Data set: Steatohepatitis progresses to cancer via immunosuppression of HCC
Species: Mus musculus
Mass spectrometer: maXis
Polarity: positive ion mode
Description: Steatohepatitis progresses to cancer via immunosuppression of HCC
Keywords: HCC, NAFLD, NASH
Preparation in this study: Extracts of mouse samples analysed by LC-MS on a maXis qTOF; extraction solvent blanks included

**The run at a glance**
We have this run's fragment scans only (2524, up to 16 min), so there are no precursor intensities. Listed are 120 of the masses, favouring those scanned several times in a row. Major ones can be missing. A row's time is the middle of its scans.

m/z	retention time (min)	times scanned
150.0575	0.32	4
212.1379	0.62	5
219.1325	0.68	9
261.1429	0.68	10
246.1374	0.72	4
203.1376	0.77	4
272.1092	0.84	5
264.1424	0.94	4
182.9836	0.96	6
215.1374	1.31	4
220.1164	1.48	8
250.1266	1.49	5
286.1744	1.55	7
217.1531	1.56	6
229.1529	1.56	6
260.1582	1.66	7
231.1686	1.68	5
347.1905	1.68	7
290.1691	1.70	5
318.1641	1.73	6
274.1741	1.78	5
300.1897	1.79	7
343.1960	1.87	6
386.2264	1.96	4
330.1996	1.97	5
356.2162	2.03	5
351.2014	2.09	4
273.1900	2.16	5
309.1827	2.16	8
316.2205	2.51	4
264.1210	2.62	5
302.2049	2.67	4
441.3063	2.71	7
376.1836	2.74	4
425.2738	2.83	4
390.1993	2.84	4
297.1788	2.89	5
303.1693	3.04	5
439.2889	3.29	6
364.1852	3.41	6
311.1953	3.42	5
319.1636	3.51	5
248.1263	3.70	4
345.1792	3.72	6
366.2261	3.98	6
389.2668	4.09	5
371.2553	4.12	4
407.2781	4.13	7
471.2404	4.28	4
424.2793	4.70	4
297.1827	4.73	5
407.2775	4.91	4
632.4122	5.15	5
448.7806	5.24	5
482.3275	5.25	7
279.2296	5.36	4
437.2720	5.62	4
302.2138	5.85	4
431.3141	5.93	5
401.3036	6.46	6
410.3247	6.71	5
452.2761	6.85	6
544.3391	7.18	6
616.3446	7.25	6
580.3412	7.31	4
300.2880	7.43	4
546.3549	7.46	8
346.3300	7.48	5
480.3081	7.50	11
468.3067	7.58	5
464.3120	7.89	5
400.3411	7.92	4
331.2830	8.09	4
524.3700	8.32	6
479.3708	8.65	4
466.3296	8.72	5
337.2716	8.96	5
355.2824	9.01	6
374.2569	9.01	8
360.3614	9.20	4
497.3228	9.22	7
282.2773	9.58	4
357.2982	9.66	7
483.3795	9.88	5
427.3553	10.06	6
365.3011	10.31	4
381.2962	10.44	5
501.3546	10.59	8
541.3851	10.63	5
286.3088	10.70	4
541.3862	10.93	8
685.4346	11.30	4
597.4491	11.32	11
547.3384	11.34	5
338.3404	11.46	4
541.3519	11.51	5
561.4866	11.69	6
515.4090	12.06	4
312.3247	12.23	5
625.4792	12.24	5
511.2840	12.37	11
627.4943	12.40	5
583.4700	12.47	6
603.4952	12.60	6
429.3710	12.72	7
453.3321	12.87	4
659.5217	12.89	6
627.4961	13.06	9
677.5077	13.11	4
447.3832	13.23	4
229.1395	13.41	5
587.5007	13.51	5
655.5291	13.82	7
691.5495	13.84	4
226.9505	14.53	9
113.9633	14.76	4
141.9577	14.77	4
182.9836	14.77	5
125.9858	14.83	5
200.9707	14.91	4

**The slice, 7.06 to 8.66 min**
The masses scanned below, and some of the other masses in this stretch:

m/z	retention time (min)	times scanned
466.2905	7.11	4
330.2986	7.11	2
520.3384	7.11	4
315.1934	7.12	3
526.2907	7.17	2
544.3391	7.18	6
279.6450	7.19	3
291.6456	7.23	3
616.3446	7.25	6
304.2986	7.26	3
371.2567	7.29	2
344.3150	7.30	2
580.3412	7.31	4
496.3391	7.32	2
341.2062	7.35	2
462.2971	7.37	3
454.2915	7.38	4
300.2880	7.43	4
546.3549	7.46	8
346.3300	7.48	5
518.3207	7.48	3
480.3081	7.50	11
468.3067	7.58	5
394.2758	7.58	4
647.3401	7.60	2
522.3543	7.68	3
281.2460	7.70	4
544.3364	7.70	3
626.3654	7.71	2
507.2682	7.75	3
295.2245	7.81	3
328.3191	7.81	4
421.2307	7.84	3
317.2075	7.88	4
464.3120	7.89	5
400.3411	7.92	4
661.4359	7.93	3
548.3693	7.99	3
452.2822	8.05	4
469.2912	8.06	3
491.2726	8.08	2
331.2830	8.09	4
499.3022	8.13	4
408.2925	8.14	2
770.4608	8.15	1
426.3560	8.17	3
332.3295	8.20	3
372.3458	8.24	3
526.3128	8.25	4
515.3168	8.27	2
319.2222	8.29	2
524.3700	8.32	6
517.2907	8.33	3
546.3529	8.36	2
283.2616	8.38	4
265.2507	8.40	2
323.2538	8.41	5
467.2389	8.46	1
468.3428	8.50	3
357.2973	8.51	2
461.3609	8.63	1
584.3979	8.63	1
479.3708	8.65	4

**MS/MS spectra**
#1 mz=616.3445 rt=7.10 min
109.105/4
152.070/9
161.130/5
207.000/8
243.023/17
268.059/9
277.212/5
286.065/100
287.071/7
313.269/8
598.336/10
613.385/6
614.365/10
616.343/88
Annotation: C27H55NO12P+; most likely C27H54NO12P as [M+H]+. No structure assigned.

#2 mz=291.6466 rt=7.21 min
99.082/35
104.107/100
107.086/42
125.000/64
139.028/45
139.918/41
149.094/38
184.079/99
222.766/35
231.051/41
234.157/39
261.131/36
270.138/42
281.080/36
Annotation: No confident formula. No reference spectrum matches.

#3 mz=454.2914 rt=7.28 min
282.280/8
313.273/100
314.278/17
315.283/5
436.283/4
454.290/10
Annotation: lysophosphatidylethanolamine; LPE 16:0; C21H44NO7P; [M+H]+. Branching and the place of the chain on the backbone are not determined.
Peak formulas, by exact mass:
454.290 precursor
436.283 C21H43NO6P+ (loss of H2O)
313.273 C19H37O3+
282.280 C18H36NO+

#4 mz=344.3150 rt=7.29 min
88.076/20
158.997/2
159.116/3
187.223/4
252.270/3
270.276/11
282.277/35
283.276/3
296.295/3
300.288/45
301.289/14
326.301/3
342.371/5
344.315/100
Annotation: The ion is C20H42NO3+.
Peak formulas, by exact mass:
344.315 precursor
300.288 C18H38NO2+ (loss of C2H4O)
296.295 C19H38NO+ (loss of CH4O2)
282.277 C18H36NO+ (loss of C2H6O2)
270.276 C17H36NO+ (loss of C3H6O2)
159.116 C12H15+
Candidates for C20H41NO3 [M+H]+, with the chance of each:
0.10 4-(hydroxymethyl)-2-methyl-6-tetradecyl-1,3-oxazinan-5-ol, CCCCCCCCCCCCCCC1OC(C)NC(CO)C1O
0.90 not listed

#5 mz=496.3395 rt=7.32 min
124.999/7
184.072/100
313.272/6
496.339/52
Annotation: The ion is C24H51NO7P+. Class: Glycerophospholipids.
Peak formulas, by exact mass:
496.339 precursor
313.272 C19H37O3+
184.072 C5H15NO4P+
124.999 C2H6O4P+

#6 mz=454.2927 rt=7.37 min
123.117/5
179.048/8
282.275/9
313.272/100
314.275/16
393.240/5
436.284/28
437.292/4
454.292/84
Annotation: [M+H]+ of LPE 16:0, C21H44NO7P (rule-based lipid annotation).
Peak formulas, by exact mass:
454.292 precursor
393.240 C19H38O6P+ (loss of C2H7NO)
313.272 C19H37O3+
123.117 C9H15+

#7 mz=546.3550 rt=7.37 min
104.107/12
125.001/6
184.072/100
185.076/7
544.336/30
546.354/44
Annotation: Level 3: LPC 20:3 | C28H52NO7P | [M+H]+. Double-bond position and branching are not determined.
Peak formulas, by exact mass:
546.354 precursor
184.072 C5H15NO4P+
104.107 C5H14NO+

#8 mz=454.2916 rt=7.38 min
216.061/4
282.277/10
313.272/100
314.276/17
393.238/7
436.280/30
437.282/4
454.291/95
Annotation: Level 3: LPE 16:0 | C21H44NO7P | [M+H]+. Branching and the place of the chain on the backbone are not determined.
Peak formulas, by exact mass:
454.291 precursor
436.280 C21H43NO6P+ (loss of H2O)
393.238 C19H38O6P+ (loss of C2H7NO)
313.272 C19H37O3+
282.277 C18H36NO+
216.061 C5H15NO6P+

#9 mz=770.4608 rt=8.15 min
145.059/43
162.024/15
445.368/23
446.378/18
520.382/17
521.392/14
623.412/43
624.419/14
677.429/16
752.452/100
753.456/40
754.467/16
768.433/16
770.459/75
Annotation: Precursor loses H2O to 752.452. Fragments with one fitting formula: 145.059 C5H9N2O3+. No confident formula. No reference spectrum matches.

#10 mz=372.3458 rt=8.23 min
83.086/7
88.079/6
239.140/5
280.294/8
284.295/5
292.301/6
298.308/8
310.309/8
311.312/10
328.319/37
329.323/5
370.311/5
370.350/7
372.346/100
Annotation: Best ion formula, uncertain: C22H46NO3+.
Peak formulas, by exact mass:
372.346 precursor
328.319 C20H42NO2+ (loss of C2H4O)
310.309 C20H40NO+ (loss of C2H6O2)
298.308 C19H40NO+ (loss of C3H6O2)
292.301 C20H38N+
284.295 C18H38NO+ (loss of C4H8O2)
83.086 C6H11+

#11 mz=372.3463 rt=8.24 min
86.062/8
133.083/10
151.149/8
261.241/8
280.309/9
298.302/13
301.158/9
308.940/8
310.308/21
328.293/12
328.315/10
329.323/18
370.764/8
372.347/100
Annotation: The ion is C22H46NO3+.

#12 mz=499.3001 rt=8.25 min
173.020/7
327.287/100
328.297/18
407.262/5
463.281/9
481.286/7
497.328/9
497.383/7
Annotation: Probably LPG 17:0, C23H47O9P, as [M+H]+.
Peak formulas, by exact mass:
463.281 C23H44O7P+ (loss of 2 H2O)
327.287 C20H39O3+
173.020 C3H10O6P+

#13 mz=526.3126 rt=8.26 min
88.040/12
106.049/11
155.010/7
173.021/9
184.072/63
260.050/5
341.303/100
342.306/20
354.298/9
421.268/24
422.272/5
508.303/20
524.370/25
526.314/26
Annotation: Tentatively the lipid LPS 18:0 (C24H48NO9P, [M+H]+).
Peak formulas, by exact mass:
526.314 precursor
508.303 C24H47NO8P+ (loss of H2O)
421.268 C21H42O6P+
354.298 C21H40NO3+
341.303 C21H41O3+
260.050 C6H15NO8P+
184.072 C5H15NO4P+
173.021 C3H10O6P+
155.010 C3H8O5P+
106.049 C3H8NO3+
88.040 C3H6NO2+

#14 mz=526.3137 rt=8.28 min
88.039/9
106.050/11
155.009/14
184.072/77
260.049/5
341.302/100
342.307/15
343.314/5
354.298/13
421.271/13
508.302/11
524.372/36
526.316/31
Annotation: Tentatively the lipid LPS 18:0 (C24H48NO9P, [M+H]+).
Peak formulas, by exact mass:
526.316 precursor
508.302 C24H47NO8P+ (loss of H2O)
421.271 C21H42O6P+
354.298 C21H40NO3+
341.302 C21H41O3+
184.072 C5H15NO4P+
155.009 C3H8O5P+
106.050 C3H8NO3+
88.039 C3H6NO2+

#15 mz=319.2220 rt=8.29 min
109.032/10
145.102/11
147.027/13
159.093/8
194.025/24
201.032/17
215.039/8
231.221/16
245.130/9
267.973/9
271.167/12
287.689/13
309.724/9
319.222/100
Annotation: Best ion formula, uncertain: C18H32NaO3+. This ion alone may not settle the call.

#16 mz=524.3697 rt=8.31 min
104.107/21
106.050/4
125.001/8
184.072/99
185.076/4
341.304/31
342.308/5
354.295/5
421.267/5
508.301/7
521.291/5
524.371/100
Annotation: Fragments are those of a lysophosphatidylcholine. Mass fits LPC 18:0, C26H54NO7P, as [M+H]+. The spectrum gives chain length, not branching or attachment site.
Peak formulas, by exact mass:
524.371 precursor
421.267 C21H42O6P+
341.304 C21H41O3+
184.072 C5H15NO4P+
106.050 C3H8NO3+
104.107 C5H14NO+

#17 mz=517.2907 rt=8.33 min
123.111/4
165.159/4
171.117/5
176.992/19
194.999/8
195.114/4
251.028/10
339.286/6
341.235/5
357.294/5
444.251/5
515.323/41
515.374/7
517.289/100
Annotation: Best ion formula, uncertain: C24H47NaO8P+. A better scan would help confirm this.

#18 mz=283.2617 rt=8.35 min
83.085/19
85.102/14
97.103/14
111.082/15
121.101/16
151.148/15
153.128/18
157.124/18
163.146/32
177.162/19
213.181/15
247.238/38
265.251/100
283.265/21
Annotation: The ion is C18H35O2+.

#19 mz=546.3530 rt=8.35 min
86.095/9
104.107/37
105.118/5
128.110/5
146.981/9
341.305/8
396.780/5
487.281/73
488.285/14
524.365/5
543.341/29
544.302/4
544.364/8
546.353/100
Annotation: Comes out with scan 16, and the two masses fit one molecule, C26H54NO7P, as [M+H]+ there and [M+Na]+ here. Tentatively the lipid LPC 18:0 (C26H54NO7P, [M+Na]+).
Peak formulas, by exact mass:
546.353 precursor
487.281 C23H45NaO7P+ (loss of C3H9N)
341.305 C21H41O3+
146.981 C2H5NaO4P+
104.107 C5H14NO+

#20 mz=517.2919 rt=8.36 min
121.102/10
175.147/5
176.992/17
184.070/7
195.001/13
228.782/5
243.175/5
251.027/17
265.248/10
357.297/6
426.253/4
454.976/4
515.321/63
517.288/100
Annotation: Best ion formula, uncertain: C24H47NaO8P+. A better scan would help confirm this.

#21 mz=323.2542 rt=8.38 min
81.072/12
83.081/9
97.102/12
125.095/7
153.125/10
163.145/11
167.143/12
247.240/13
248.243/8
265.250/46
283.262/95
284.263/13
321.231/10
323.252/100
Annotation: Best ion formula, uncertain: C18H36NaO3+.
Peak formulas, by exact mass:
323.252 precursor
283.262 C18H35O2+ (loss of HNaO)
167.143 C11H19O+
153.125 C8H18NaO+
125.095 C8H13O+
97.102 C7H13+

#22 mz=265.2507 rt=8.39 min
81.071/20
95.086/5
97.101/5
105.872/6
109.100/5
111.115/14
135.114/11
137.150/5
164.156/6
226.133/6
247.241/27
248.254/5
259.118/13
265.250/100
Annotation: C18H33O+; most likely C18H34O2 as [M+H-H2O]+. No structure assigned.

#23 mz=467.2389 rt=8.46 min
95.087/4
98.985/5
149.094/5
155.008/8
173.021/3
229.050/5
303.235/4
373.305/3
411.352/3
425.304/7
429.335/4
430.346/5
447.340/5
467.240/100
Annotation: No confident formula. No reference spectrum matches.

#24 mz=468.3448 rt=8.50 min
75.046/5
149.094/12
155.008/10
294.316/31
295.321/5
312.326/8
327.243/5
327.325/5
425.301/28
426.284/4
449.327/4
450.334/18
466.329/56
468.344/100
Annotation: The ion is C23H51NO6P+.
Peak formulas, by exact mass:
468.344 precursor
450.334 C23H49NO5P+ (loss of H2O)
425.301 C21H46O6P+ (loss of C2H5N)
327.325 C21H43O2+
312.326 C20H42NO+
294.316 C20H40N+
149.094 C10H13O+

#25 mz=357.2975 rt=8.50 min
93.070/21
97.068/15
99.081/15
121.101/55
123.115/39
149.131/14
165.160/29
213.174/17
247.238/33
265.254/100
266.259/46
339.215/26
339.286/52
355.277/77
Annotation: The ion is C21H41O4+. Some main peaks are unassigned, so the spectrum may be mixed.

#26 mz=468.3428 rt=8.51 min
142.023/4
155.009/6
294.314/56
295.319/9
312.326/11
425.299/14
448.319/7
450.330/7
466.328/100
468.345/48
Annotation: The ion is C23H51NO6P+.

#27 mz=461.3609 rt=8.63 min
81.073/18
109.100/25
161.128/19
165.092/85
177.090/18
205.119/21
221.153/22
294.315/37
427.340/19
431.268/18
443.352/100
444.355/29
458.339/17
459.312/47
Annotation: C29H49O4+; most likely C29H48O4 as [M+H]+. No structure assigned.

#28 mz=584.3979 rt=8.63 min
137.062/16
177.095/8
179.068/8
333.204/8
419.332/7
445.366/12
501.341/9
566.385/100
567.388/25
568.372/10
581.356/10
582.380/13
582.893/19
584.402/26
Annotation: Precursor loses H2O to 566.385. No confident formula. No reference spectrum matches.

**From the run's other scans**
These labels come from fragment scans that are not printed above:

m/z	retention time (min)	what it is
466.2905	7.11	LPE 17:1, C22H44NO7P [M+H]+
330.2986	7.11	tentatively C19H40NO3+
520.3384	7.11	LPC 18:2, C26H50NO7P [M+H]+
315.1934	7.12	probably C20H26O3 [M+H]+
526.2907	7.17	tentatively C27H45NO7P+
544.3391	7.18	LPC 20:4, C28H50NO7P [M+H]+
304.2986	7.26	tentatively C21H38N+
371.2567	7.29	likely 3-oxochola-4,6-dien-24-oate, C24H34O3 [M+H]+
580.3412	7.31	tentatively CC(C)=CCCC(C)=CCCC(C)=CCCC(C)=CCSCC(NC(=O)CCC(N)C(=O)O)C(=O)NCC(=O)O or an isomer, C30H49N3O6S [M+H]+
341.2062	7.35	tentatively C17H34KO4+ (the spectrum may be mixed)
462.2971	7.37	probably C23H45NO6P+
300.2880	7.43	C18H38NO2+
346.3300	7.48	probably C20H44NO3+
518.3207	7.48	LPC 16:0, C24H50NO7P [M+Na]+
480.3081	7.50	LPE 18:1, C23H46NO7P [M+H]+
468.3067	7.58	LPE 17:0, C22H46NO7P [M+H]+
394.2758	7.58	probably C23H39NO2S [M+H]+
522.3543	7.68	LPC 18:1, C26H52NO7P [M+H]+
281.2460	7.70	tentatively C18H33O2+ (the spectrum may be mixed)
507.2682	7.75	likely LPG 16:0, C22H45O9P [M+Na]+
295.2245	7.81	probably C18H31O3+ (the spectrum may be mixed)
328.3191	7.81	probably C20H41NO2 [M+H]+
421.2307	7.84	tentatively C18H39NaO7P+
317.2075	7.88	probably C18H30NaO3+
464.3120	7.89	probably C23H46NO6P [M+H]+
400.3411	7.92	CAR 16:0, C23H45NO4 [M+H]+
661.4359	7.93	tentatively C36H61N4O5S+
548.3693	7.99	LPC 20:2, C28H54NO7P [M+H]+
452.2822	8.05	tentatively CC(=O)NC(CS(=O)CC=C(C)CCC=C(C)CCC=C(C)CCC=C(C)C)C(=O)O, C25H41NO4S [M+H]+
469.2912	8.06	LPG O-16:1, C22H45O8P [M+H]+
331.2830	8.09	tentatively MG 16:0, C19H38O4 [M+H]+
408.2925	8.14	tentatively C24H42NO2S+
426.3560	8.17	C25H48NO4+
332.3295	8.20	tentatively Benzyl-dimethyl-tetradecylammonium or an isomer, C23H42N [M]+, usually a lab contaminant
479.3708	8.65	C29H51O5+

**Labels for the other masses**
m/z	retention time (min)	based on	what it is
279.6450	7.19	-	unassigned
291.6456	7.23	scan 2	unassigned
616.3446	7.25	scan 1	probably C27H54NO12P [M+H]+
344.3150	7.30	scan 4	C20H42NO3+
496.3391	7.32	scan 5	C24H51NO7P+
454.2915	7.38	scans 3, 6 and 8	LPE 16:0, C21H44NO7P [M+H]+
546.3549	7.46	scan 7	LPC 20:3, C28H52NO7P [M+H]+
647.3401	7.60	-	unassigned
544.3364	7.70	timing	probably [M+Na]+ of the molecule that gives 522.3543 (LPC 18:1)
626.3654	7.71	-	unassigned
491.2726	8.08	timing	probably [M+Na]+ of the molecule that gives 469.2912 (LPG O-16:1)
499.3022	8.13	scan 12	likely LPG 17:0, C23H47O9P [M+H]+
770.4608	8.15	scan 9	unassigned
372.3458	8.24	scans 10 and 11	tentatively C22H46NO3+
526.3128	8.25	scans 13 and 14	tentatively LPS 18:0, C24H48NO9P [M+H]+
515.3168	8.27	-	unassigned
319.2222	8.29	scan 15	tentatively C18H32NaO3+
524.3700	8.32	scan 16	LPC 18:0, C26H54NO7P [M+H]+
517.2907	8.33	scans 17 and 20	tentatively C24H47NaO8P+
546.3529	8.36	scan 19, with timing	probably [M+Na]+ of the molecule that gives 524.3700 (LPC 18:0)
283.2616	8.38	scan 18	probably C18H35O2+
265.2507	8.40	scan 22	probably C18H34O2 [M+H-H2O]+
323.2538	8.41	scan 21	tentatively C18H36NaO3+
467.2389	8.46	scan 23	unassigned
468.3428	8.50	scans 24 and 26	C23H51NO6P+
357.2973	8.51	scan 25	probably C21H41O4+ (the spectrum may be mixed)
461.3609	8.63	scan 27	probably C29H48O4 [M+H]+
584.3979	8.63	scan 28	unassigned

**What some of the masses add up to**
- At 7.68 min, 2 masses probably come from one molecule, LPC 18:1 (C26H52NO7P): 522.3543 [M+H]+ and 544.3364 [M+Na]+.
- At 8.06 min, 2 masses probably come from one molecule, LPG O-16:1 (C22H45O8P): 469.2912 [M+H]+ and 491.2726 [M+Na]+.
- At 8.32 min, 2 masses probably come from one molecule, LPC 18:0 (C26H54NO7P): 524.3700 [M+H]+ and 546.3529 [M+Na]+.